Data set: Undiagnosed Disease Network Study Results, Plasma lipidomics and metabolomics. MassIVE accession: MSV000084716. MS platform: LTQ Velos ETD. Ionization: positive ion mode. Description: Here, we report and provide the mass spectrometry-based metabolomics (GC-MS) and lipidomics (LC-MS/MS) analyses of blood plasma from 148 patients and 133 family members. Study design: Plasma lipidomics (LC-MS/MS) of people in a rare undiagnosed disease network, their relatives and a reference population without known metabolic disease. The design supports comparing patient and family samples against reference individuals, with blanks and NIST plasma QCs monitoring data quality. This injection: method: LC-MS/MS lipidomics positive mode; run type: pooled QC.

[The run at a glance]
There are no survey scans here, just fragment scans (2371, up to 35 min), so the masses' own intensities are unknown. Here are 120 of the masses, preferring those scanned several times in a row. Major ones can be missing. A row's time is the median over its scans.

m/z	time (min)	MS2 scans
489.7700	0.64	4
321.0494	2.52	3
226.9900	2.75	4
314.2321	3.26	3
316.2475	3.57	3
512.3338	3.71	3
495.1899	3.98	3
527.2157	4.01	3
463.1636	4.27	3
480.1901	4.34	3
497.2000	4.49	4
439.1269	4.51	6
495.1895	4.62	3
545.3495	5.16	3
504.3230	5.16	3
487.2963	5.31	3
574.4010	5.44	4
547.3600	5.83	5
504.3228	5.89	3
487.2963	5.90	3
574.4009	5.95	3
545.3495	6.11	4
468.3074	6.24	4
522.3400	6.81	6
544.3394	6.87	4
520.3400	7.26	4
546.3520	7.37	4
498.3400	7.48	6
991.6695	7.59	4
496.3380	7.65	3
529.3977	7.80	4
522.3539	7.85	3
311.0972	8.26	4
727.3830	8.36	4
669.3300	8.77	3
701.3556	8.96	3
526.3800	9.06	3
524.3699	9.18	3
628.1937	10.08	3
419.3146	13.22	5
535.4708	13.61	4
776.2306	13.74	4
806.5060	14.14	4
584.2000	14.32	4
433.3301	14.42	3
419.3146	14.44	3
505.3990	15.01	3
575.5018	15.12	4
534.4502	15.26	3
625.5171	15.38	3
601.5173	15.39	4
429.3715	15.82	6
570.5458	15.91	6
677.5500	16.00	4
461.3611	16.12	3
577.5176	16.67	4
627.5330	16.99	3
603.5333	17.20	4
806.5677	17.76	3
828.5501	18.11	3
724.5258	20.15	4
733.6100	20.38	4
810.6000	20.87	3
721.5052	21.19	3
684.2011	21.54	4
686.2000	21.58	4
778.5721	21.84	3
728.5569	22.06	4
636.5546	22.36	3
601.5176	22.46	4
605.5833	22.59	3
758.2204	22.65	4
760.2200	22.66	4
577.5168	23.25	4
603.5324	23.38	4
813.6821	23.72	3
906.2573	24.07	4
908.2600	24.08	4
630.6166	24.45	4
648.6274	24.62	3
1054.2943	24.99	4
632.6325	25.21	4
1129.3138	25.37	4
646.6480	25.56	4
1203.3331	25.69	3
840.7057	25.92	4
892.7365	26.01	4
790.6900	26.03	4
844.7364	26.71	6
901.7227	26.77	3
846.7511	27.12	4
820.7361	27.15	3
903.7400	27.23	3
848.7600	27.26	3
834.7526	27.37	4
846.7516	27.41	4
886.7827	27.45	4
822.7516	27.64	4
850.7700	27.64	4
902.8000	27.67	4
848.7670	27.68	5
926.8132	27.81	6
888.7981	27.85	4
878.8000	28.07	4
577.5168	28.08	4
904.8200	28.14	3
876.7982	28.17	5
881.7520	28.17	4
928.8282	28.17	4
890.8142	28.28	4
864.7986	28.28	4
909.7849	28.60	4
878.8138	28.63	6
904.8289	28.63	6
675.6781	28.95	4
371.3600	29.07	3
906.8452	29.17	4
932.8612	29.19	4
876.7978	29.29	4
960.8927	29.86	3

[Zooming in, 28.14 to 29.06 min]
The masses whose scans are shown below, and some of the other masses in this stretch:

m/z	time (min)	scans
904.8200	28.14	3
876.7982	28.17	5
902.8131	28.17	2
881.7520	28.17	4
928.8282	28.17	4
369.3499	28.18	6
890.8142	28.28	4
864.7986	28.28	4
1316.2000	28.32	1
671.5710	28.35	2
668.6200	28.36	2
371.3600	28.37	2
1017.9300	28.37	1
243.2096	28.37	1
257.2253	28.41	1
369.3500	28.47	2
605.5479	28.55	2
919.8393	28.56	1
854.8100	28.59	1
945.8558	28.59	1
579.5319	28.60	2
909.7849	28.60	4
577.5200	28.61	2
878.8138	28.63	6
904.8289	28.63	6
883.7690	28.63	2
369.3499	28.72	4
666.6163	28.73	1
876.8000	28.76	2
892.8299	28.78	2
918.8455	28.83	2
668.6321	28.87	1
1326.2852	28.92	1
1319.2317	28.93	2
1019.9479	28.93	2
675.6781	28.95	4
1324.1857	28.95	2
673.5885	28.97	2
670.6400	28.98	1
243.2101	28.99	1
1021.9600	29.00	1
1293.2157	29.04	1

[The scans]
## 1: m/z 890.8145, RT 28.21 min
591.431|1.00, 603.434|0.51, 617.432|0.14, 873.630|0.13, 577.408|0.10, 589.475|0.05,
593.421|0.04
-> Composition C56H108NO6+; not identified further. A better scan would help confirm this. Much of the strong signal is not assigned to this ion.

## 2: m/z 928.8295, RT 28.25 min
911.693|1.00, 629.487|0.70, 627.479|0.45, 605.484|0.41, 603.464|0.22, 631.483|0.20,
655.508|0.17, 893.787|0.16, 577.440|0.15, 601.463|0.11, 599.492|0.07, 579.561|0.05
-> Composition C59H110NO6+; not identified further. A better scan would help confirm this. Much of the strong signal is not assigned to this ion.

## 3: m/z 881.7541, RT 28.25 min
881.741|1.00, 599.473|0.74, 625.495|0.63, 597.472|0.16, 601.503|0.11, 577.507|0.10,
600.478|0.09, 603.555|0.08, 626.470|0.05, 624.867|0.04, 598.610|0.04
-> Tentative composition C55H102NaO6+. A better scan would help confirm this. Much of the strong signal is not assigned to this ion.

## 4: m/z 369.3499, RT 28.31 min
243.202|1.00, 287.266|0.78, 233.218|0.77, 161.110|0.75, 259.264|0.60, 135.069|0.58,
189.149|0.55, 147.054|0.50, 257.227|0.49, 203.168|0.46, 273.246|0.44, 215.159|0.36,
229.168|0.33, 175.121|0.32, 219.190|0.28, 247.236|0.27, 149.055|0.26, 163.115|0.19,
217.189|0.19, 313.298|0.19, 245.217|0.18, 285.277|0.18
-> Tentative composition C27H45+. A better scan would help confirm this. Much of the strong signal is not assigned to this ion.

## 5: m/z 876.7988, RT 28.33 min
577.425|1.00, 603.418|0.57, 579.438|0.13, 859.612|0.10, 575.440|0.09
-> Composition C55H106NO6+; not identified further. A better scan would help confirm this. Much of the strong signal is not assigned to this ion.

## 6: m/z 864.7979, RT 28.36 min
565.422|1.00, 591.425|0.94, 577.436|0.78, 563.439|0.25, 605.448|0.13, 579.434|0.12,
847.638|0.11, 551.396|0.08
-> Tentative composition C54H106NO6+. A better scan would help confirm this. Much of the strong signal is not assigned to this ion.

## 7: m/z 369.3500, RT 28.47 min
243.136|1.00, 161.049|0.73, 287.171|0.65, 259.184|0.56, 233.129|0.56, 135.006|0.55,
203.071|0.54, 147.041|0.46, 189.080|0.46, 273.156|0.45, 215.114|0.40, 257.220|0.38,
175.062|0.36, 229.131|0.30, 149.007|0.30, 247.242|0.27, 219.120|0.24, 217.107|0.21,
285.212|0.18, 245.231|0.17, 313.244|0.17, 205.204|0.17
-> Composition C27H45+; not identified further. A better scan would help confirm this. Much of the strong signal is not assigned to this ion.

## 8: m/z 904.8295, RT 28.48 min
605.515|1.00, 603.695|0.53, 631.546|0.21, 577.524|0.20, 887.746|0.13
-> Tentative composition C57H110NO6+.

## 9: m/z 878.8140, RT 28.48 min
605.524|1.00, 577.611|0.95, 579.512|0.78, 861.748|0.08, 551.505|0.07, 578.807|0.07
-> Tentative composition C55H108NO6+. A better scan would help confirm this. Much of the strong signal is not assigned to this ion.

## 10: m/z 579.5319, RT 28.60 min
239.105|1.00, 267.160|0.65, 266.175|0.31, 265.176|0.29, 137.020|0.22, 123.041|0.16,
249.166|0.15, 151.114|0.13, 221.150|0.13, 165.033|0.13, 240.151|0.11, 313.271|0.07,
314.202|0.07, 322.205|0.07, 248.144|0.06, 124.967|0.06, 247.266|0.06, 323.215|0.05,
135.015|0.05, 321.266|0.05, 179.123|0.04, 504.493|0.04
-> Composition C37H71O4+; not identified further. A better scan would help confirm this.

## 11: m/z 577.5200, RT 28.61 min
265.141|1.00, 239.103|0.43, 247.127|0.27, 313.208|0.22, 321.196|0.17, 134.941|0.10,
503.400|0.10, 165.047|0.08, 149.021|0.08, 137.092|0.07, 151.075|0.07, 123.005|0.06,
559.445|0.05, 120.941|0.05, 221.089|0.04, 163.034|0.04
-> Composition C37H69O4+; not identified further. A better scan would help confirm this.

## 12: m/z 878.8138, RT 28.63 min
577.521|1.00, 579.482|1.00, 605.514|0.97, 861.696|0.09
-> Composition C55H108NO6+; not identified further. A better scan would help confirm this.

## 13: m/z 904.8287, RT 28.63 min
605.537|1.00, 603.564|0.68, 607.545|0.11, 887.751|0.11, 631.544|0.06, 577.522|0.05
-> Tentative composition C57H110NO6+. A better scan would help confirm this. Estimated probability 0.79.
Annotated peaks:
m/z 605.537 C38H71NO4+•

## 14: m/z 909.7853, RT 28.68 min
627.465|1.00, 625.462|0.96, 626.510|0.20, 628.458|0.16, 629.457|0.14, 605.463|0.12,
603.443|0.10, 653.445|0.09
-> Composition C57H106NaO6+; not identified further. A better scan would help confirm this.

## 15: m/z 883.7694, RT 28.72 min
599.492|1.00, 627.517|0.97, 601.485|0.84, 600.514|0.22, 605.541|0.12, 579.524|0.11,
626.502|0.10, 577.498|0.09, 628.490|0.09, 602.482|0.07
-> Tentative composition C55H104NaO6+. A better scan would help confirm this.

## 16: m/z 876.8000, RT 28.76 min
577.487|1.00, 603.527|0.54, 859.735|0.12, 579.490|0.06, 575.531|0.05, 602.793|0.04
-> Tentative composition C55H106NO6+.

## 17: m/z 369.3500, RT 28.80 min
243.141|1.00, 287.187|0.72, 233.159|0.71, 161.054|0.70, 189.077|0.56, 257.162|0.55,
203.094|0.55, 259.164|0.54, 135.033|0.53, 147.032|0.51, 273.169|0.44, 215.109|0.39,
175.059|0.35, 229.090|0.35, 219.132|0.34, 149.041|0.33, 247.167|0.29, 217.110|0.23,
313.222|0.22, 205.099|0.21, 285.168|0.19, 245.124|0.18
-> Composition C27H45+; not identified further. A better scan would help confirm this. Much of the strong signal is not assigned to this ion.

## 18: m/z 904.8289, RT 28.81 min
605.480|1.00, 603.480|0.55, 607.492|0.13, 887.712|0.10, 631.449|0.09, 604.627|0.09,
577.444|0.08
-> Tentative composition C57H110NO6+. Much of the strong signal is not assigned to this ion.

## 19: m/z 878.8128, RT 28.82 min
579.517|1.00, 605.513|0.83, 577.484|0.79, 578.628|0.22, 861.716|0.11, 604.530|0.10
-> Composition C55H108NO6+; not identified further. A better scan would help confirm this. Much of the strong signal is not assigned to this ion.

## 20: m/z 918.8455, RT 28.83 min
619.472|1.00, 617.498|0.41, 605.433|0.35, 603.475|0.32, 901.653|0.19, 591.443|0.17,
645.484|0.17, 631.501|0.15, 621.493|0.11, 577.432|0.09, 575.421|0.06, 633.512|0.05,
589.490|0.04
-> Composition C58H112NO6+; not identified further. A better scan would help confirm this. Much of the strong signal is not assigned to this ion.

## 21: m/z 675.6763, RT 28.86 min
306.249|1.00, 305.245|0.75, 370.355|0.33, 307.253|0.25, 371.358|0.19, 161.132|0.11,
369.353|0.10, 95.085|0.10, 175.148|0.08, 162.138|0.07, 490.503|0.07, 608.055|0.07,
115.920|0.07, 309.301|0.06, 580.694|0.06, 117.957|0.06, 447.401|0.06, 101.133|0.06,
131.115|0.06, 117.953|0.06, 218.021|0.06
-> Low-mass fragments fit 161.132 C12H17+, 101.133 C7H17+, 95.085 C7H11+.

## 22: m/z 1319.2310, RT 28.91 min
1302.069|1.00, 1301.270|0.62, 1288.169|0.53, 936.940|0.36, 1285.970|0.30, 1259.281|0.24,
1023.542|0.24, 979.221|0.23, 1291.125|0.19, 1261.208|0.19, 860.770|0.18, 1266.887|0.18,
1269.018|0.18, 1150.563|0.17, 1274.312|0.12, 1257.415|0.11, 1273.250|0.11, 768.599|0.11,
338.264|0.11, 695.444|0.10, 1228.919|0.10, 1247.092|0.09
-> Tentative composition C90H160NO4+. This ion alone may not settle the call.

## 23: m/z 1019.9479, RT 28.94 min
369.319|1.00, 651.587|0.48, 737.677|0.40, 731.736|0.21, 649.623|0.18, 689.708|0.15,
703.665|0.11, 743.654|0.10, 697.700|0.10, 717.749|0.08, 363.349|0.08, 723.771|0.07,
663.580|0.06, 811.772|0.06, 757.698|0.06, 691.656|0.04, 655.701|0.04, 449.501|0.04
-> Tentative composition C72H123O2+. A better scan would help confirm this. Much of the strong signal is not assigned to this ion.

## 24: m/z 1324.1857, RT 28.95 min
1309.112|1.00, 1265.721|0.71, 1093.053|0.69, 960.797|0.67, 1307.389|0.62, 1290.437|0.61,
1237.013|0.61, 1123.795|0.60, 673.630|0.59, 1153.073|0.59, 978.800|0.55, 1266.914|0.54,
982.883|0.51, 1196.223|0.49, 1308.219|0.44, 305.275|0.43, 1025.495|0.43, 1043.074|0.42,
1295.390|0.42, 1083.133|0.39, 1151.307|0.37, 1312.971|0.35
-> Tentative composition C90H156NaO4+. This ion alone may not settle the call. Much of the strong signal is not assigned to this ion.

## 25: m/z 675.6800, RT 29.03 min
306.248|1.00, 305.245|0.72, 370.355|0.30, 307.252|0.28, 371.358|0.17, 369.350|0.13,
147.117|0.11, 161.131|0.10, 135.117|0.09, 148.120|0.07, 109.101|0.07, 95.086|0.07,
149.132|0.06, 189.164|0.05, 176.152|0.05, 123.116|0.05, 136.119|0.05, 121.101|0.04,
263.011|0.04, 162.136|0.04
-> Low-mass fragments fit 149.132 C11H17+, 147.117 C11H15+, 135.117 C10H15+, 109.101 C8H13+, 95.086 C7H11+.

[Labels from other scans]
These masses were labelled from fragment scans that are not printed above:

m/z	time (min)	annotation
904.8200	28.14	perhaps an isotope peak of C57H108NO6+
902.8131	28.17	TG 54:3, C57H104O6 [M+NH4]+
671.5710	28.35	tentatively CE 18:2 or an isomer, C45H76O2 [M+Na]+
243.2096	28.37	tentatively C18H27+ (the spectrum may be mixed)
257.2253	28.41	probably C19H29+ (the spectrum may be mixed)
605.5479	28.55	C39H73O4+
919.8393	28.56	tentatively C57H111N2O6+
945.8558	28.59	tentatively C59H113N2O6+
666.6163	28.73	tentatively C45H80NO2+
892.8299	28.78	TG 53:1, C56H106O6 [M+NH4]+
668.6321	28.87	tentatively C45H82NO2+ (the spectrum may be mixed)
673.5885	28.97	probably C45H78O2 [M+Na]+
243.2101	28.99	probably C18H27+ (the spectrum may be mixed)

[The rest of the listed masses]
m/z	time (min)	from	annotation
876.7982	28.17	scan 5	probably C55H106NO6+ (the spectrum may be mixed)
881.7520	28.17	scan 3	tentatively C55H102NaO6+ (the spectrum may be mixed)
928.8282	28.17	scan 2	probably C59H110NO6+ (the spectrum may be mixed)
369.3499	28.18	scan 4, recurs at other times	tentatively C27H45+ (the spectrum may be mixed) (perhaps background, or a peak's tail)
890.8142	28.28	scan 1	probably C56H108NO6+ (the spectrum may be mixed)
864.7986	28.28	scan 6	tentatively C54H106NO6+ (the spectrum may be mixed)
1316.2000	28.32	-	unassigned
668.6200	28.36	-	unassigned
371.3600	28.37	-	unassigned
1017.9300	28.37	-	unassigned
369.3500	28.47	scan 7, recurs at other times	probably C27H45+ (the spectrum may be mixed) (perhaps background, or a peak's tail)
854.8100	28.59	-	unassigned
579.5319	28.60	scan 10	probably C37H71O4+
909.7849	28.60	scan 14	probably C57H106NaO6+
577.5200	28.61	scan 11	probably C37H69O4+
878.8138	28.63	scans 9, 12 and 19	tentatively C55H108NO6+ (the spectrum may be mixed)
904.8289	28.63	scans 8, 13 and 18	tentatively C57H110NO6+
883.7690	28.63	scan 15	tentatively C55H104NaO6+
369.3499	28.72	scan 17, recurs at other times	probably C27H45+ (the spectrum may be mixed) (perhaps background, or a peak's tail)
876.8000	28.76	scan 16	tentatively C55H106NO6+
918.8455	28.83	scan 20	probably C58H112NO6+ (the spectrum may be mixed)
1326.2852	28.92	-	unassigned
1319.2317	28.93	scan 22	tentatively C90H160NO4+
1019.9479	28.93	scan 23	tentatively C72H123O2+ (the spectrum may be mixed)
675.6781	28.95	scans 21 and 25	unassigned
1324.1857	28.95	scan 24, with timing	probably [2M+Na]+ of the molecule that gives 673.5885 (C45H78O2)
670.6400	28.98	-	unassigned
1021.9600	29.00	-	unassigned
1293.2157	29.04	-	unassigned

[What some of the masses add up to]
- At 28.97 min, 2 masses probably come from one molecule, C45H78O2: 673.5885 [M+Na]+ and 1324.1857 [2M+Na]+.